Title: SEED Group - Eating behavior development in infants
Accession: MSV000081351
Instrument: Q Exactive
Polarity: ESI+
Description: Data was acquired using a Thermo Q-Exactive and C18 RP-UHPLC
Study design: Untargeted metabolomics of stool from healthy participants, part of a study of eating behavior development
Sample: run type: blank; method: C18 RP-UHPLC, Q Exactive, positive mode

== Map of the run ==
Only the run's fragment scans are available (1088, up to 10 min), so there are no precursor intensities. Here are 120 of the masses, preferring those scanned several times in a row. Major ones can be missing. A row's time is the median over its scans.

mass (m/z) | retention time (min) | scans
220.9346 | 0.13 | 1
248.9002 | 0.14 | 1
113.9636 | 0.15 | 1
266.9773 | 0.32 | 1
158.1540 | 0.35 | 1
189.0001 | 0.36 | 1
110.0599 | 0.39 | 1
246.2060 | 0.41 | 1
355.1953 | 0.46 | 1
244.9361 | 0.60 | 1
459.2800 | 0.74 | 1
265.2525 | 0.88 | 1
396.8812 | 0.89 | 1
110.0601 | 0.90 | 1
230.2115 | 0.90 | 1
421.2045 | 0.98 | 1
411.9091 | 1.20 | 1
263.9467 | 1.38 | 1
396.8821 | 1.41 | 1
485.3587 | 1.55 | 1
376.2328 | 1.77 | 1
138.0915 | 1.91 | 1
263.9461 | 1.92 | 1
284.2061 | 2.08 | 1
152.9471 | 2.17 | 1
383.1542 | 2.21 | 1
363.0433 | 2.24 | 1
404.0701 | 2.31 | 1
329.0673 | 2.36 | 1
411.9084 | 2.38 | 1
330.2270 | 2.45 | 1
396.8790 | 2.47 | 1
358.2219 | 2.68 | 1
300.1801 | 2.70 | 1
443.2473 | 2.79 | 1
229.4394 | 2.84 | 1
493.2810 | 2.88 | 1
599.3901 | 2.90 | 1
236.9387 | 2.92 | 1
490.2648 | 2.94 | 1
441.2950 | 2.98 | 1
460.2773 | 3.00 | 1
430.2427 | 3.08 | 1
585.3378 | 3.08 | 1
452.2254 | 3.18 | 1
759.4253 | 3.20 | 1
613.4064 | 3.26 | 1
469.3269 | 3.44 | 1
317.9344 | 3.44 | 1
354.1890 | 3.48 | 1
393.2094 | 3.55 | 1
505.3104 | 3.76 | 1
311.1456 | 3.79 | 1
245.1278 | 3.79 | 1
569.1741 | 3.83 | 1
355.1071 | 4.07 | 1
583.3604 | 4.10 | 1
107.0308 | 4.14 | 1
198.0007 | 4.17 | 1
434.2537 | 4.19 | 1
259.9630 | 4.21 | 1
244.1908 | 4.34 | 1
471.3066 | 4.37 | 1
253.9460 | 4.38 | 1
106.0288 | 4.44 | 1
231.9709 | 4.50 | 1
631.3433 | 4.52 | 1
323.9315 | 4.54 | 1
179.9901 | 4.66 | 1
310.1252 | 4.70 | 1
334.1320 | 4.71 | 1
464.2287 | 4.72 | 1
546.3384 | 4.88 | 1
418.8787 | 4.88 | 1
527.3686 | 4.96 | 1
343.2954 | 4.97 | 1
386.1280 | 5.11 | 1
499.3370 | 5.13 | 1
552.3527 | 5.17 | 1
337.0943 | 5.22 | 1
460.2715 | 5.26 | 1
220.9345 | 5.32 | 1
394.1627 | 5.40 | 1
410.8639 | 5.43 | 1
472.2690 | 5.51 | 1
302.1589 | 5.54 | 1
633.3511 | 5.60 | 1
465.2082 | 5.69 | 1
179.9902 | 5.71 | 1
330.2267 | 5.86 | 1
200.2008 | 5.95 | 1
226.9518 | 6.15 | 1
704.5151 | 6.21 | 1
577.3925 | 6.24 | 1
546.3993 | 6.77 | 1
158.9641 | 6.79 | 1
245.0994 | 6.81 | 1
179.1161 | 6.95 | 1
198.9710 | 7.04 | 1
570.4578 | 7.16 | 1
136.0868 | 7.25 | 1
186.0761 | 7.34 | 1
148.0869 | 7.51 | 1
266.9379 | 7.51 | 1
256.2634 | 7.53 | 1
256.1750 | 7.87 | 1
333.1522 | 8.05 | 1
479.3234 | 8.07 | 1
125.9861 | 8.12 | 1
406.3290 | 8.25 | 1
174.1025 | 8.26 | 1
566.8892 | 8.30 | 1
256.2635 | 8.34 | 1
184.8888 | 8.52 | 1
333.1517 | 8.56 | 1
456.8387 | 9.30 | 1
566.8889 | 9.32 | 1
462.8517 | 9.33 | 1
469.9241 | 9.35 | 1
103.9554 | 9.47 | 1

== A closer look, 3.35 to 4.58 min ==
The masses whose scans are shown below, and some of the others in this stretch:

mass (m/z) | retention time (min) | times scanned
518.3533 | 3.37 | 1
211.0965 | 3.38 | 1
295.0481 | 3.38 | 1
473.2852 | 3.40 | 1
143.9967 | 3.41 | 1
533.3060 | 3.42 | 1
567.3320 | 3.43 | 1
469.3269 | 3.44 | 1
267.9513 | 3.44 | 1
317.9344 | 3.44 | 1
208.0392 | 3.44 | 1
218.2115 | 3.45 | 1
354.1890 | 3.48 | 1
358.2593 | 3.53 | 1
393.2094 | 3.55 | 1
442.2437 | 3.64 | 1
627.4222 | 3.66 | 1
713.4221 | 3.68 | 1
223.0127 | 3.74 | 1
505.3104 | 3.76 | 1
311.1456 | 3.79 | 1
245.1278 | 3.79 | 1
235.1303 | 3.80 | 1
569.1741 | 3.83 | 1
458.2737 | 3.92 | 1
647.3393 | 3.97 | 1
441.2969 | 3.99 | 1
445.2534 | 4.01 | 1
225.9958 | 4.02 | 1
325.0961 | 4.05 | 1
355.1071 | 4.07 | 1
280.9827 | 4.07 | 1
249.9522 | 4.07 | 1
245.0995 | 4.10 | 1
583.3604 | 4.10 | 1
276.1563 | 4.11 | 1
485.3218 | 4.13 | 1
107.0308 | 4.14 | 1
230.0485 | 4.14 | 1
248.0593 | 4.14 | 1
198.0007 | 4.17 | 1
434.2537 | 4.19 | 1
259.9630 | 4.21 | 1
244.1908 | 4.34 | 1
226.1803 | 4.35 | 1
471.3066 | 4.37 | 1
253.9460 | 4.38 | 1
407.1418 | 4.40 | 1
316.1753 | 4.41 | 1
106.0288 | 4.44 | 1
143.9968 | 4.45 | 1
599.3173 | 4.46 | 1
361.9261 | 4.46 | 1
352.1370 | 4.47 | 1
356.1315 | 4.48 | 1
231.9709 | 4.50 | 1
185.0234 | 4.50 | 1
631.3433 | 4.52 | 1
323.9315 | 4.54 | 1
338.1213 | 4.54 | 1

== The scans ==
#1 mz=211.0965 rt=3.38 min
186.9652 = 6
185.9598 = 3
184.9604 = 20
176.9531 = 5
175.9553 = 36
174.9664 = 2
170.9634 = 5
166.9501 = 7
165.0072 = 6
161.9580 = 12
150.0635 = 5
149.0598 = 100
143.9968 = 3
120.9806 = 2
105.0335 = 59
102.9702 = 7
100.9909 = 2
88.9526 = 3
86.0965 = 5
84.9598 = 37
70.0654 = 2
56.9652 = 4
Ion C11H15O4+, likely [M+H]+ of C11H14O4; structure open.
Chance of each structure for C11H14O4 [M+H]+: 2-(2-Hydroxyethoxy)ethyl benzoate, O=C(OCCOCCO)c1ccccc1 (0.13); something else (0.87)
Peak formulas, by exact mass: 149.0598: C9H9O2+ loss of C2H6O2; 105.0335: C7H5O+

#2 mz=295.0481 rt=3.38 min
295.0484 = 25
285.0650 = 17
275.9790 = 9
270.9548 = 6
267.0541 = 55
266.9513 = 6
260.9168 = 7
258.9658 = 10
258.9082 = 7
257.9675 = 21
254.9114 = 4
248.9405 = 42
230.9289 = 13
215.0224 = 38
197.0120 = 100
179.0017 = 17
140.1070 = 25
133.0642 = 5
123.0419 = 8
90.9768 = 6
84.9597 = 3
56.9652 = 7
Reads as metal adduct ion.

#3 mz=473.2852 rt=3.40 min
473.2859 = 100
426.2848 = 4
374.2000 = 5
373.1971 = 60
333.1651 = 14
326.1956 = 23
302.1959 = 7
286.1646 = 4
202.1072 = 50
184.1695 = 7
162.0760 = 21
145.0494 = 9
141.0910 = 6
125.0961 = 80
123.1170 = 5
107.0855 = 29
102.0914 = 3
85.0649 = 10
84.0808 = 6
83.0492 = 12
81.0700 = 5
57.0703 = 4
By mass alone: 141.0910 C8H13O2+, 125.0961 C8H13O+, 123.1170 C9H15+, 107.0855 C8H11+, 85.0649 C5H9O+, 84.0808 C5H10N+, 83.0492 C5H7O+, 81.0700 C6H9+. Tentative formulas, best first: C23H41N2O8+, score 0.38. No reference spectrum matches.

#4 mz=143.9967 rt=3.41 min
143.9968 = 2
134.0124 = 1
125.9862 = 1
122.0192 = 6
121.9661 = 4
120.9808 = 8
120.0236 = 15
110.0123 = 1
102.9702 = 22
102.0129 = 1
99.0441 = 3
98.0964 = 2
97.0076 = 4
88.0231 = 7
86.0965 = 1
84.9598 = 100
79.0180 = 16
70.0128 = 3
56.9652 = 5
Reads as inorganic or metal-containing ion.

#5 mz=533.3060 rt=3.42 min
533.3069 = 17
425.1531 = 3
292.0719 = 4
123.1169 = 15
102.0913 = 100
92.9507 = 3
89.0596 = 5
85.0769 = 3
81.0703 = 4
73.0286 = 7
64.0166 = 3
By mass alone: 123.1169 C9H15+, 102.0913 C5H12NO+, 89.0596 C4H9O2+, 73.0286 C3H5O2+. Tentative formulas, best first: C25H45N2O10+, score 0.30. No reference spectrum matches.

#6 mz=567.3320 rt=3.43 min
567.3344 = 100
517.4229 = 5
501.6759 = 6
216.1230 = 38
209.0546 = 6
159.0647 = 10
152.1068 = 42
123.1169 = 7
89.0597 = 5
Best ion formula, uncertain: C25H52NaO12+. Another ion of the same compound would help confirm this.

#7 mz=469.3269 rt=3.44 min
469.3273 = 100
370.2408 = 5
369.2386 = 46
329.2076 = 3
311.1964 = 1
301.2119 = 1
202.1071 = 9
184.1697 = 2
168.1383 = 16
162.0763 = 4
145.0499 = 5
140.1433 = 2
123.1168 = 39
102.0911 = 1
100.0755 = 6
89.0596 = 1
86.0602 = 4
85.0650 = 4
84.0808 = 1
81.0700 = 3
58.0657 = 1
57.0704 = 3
Tentative formulas, best first: C25H45N2O6+, score 0.57. Assuming C25H45N2O6+: peaks explained: 369.2386 C19H33N2O5+, 329.2076 C16H29N2O5+, 202.1071 C9H16NO4+, 184.1697 C11H22NO+, 168.1383 C10H18NO+, 162.0763 C6H12NO4+, 145.0499 C6H9O4+, 140.1433 C9H18N+, 123.1168 C9H15+, 100.0755 C5H10NO+, 86.0602 C4H8NO+, 85.0650 C5H9O+, 81.0700 C6H9+, 57.0704 C4H9+. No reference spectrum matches.

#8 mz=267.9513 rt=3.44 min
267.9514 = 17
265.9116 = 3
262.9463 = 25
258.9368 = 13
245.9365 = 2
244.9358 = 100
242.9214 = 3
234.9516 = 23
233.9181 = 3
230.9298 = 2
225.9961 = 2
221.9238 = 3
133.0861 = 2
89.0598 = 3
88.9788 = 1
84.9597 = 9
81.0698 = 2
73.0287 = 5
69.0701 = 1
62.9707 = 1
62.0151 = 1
Reads as inorganic or metal-containing ion.

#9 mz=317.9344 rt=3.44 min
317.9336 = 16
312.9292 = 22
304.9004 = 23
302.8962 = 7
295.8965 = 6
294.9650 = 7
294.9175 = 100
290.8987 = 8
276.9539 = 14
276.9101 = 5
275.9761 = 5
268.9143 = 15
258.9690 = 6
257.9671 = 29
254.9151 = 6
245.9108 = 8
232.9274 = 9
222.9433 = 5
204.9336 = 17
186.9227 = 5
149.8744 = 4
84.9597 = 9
Reads as inorganic or metal-containing ion.

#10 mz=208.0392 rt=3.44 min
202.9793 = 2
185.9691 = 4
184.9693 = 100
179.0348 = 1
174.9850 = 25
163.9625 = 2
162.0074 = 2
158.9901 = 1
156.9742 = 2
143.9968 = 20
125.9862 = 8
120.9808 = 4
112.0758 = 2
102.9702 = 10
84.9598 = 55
Reads as inorganic or metal-containing ion.

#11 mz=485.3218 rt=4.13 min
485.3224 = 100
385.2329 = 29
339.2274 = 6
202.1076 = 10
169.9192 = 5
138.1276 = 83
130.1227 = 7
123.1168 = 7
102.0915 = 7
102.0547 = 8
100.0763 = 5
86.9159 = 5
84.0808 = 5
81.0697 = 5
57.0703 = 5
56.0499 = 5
Best ion formula, uncertain: C25H45N2O7+. Another ion of the same compound would help confirm this.
Peak formulas, by exact mass: 485.3224: C25H45N2O7+ precursor; 385.2329: C19H33N2O6+; 339.2274: C18H31N2O4+; 202.1076: C9H16NO4+; 138.1276: C9H16N+; 130.1227: C7H16NO+; 123.1168: C9H15+; 102.0915: C5H12NO+; 102.0547: C4H8NO2+; 100.0763: C5H10NO+; 84.0808: C5H10N+; 81.0697: C6H9+; 57.0703: C4H9+; 56.0499: C3H6N+

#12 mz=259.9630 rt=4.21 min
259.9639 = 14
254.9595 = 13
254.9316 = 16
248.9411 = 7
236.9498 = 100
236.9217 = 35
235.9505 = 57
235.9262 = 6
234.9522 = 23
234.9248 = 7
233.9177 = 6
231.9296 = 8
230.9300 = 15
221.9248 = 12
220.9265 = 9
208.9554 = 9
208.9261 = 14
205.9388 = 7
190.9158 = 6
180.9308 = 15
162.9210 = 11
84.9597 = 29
Reads as inorganic or metal-containing ion.

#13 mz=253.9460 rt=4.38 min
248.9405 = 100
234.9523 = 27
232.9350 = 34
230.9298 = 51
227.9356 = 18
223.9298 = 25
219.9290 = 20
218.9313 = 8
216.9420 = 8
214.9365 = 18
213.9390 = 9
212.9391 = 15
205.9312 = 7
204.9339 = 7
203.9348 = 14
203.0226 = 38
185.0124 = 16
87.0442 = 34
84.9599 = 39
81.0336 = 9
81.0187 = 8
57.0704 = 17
Reads as inorganic or metal-containing ion.

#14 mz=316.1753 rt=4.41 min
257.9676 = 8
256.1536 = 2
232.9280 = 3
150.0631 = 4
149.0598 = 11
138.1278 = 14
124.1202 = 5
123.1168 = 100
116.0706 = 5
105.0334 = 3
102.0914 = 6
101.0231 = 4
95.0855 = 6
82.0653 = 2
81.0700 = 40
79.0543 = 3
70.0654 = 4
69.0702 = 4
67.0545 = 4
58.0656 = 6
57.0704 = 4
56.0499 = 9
The ion is C15H26NO6+. This scan alone may not settle the call.
Peak formulas, by exact mass: 149.0598: C9H9O2+; 123.1168: C9H15+; 95.0855: C7H11+; 81.0700: C6H9+; 67.0545: C5H7+; 57.0704: C4H9+

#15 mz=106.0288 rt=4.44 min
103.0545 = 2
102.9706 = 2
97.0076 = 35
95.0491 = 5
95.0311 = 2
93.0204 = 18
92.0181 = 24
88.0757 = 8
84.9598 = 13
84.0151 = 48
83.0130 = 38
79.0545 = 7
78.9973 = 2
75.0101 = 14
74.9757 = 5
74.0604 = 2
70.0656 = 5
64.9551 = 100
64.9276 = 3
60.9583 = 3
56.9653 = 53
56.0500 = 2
Formula: undetermined. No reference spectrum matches.

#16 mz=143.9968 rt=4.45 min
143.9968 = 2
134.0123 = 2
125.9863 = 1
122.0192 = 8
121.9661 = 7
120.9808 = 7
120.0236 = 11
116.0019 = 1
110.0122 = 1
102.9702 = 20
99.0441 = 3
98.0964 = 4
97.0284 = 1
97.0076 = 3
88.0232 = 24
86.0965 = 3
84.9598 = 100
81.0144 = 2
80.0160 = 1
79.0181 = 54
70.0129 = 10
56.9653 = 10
Reads as inorganic or metal-containing ion. This scan alone may not settle the call.

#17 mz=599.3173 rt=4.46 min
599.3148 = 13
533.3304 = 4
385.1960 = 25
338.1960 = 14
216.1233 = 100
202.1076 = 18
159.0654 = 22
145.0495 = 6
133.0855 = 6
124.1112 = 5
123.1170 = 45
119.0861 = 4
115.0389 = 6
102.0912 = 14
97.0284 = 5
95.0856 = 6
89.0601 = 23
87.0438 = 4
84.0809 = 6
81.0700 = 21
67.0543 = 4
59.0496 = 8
Best ion formula, uncertain: C32H48NaO9+. Another ion of the same compound would help confirm this.

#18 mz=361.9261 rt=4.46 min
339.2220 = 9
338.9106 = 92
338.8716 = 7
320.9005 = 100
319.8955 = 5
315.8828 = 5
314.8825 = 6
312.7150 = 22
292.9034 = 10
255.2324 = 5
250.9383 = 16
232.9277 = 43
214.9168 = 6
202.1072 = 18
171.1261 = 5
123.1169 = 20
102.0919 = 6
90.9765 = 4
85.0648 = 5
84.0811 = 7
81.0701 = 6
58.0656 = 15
Reads as inorganic or metal-containing ion.

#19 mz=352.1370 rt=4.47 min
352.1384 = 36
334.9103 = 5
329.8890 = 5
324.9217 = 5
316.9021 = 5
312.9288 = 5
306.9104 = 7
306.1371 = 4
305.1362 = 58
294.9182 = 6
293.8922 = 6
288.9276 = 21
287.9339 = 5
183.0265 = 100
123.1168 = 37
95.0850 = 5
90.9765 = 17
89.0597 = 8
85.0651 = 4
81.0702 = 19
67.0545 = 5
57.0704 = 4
By mass alone: 123.1168 C9H15+, 89.0597 C4H9O2+, 81.0702 C6H9+. Tentative formulas, best first: C21H22NO2S+, score 0.16. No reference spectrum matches.

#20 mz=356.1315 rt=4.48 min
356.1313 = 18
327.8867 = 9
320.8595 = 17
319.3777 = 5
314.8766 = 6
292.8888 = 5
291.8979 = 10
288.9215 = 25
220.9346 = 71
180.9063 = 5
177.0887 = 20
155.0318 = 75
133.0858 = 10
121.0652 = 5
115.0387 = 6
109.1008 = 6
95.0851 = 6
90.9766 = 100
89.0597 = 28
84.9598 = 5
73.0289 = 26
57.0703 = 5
By mass alone: 121.0652 C8H9O+, 115.0387 C5H7O3+, 109.1008 C8H13+, 95.0851 C7H11+, 89.0597 C4H9O2+, 73.0289 C3H5O2+, 57.0703 C4H9+. Often a marker: 89.0597 (polyethylene glycol unit); isomers are possible. Formula: undetermined. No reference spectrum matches.

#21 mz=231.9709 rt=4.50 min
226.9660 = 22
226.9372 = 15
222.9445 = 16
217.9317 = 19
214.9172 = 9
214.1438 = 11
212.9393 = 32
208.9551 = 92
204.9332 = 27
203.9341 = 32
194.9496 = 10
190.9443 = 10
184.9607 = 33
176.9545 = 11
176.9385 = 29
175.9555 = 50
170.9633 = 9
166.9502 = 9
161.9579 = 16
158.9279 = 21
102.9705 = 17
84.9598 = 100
Reads as inorganic or metal-containing ion.

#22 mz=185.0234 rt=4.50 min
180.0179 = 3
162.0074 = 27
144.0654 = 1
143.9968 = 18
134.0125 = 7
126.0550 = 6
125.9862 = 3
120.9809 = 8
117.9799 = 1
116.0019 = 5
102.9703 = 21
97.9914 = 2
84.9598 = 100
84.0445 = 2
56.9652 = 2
Likely calcium adduct ion: CaC5H9N2O3+.

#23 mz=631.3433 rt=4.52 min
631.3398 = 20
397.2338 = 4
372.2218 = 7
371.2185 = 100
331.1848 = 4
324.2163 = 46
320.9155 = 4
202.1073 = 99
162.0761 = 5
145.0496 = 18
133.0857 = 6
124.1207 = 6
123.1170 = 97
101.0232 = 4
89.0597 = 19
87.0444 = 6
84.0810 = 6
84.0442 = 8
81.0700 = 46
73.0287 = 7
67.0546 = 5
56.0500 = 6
By mass alone: 123.1170 C9H15+, 89.0597 C4H9O2+, 87.0444 C4H7O2+, 84.0810 C5H10N+, 84.0442 C4H6NO+, 81.0700 C6H9+, 73.0287 C3H5O2+, 56.0500 C3H6N+. Often a marker: 89.0597 (polyethylene glycol unit); isomers are possible. Tentative formulas, best first: C30H51N2O12+, score 0.12. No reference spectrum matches.

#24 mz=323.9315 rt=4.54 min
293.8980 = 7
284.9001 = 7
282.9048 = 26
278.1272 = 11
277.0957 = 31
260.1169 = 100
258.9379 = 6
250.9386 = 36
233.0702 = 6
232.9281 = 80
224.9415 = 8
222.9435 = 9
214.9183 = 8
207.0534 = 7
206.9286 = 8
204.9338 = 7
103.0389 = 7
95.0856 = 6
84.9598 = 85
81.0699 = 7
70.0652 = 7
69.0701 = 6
Reads as inorganic or metal-containing ion.

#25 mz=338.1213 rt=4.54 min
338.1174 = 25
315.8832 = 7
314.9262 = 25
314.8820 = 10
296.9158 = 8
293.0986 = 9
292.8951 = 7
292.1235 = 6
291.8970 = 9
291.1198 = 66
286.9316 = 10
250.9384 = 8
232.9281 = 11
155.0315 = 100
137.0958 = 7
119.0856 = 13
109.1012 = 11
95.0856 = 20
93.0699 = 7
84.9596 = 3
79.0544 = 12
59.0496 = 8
Best ion formula, uncertain: C14H21NNaO7+.
Peak formulas, by exact mass: 338.1174: C14H21NNaO7+ precursor; 293.0986: C13H18NaO6+ loss of CH3NO; 155.0315: C5H8NaO4+; 137.0958: C9H13O+; 119.0856: C9H11+; 109.1012: C8H13+; 95.0856: C7H11+; 93.0699: C7H9+; 79.0544: C6H7+; 59.0496: C3H7O+

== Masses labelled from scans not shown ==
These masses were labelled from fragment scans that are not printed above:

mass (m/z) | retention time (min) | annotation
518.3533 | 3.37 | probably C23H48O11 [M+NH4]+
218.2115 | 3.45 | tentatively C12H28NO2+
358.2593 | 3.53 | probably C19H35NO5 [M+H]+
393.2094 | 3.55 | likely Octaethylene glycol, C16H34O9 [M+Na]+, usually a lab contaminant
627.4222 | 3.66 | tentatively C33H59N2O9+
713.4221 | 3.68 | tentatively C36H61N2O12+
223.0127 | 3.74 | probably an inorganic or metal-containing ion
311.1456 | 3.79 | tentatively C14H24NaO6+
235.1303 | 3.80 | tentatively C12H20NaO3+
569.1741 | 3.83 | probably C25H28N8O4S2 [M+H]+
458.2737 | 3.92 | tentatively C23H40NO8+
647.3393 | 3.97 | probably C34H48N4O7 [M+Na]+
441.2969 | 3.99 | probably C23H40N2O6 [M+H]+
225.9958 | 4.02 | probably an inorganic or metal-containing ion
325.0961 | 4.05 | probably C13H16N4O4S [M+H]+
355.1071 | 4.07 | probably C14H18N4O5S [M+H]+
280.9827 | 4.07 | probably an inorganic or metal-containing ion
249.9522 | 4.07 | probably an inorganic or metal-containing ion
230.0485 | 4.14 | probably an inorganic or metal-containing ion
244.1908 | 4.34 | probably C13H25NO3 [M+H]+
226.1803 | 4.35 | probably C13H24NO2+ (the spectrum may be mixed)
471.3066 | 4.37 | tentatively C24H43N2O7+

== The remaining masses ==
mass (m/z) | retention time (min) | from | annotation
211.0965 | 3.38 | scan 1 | probably C11H14O4 [M+H]+
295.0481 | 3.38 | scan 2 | probably a metal adduct ion
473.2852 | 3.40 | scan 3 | unassigned
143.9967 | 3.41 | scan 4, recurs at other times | probably an inorganic or metal-containing ion (perhaps background, or a peak's tail)
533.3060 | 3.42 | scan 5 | unassigned
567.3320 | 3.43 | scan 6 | tentatively C25H52NaO12+
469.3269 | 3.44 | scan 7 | unassigned
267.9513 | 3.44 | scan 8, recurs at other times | probably an inorganic or metal-containing ion (perhaps background, or a peak's tail)
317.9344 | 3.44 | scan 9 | probably an inorganic or metal-containing ion
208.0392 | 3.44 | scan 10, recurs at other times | probably an inorganic or metal-containing ion (perhaps background, or a peak's tail)
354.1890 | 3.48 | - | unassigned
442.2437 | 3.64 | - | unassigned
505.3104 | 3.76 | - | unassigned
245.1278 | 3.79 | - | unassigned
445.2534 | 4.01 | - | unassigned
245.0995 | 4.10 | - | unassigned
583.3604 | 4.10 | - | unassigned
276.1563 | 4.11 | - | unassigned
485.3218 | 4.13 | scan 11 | tentatively C25H45N2O7+
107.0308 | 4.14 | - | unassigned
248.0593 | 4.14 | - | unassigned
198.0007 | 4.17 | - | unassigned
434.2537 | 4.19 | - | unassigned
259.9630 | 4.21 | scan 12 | probably an inorganic or metal-containing ion
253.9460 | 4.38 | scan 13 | probably an inorganic or metal-containing ion
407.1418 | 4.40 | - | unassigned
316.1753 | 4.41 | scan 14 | probably C15H26NO6+
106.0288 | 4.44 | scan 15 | unassigned
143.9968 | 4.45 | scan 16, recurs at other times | probably an inorganic or metal-containing ion (perhaps background, or a peak's tail)
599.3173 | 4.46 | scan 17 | tentatively C32H48NaO9+
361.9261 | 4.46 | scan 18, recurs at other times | probably an inorganic or metal-containing ion (perhaps background, or a peak's tail)
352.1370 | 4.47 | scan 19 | unassigned
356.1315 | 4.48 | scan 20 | unassigned
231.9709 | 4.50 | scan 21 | probably an inorganic or metal-containing ion
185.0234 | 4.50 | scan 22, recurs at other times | probably a calcium adduct ion (perhaps background, or a peak's tail)
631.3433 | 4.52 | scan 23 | unassigned
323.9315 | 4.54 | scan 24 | probably an inorganic or metal-containing ion
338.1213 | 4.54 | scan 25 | tentatively C14H21NNaO7+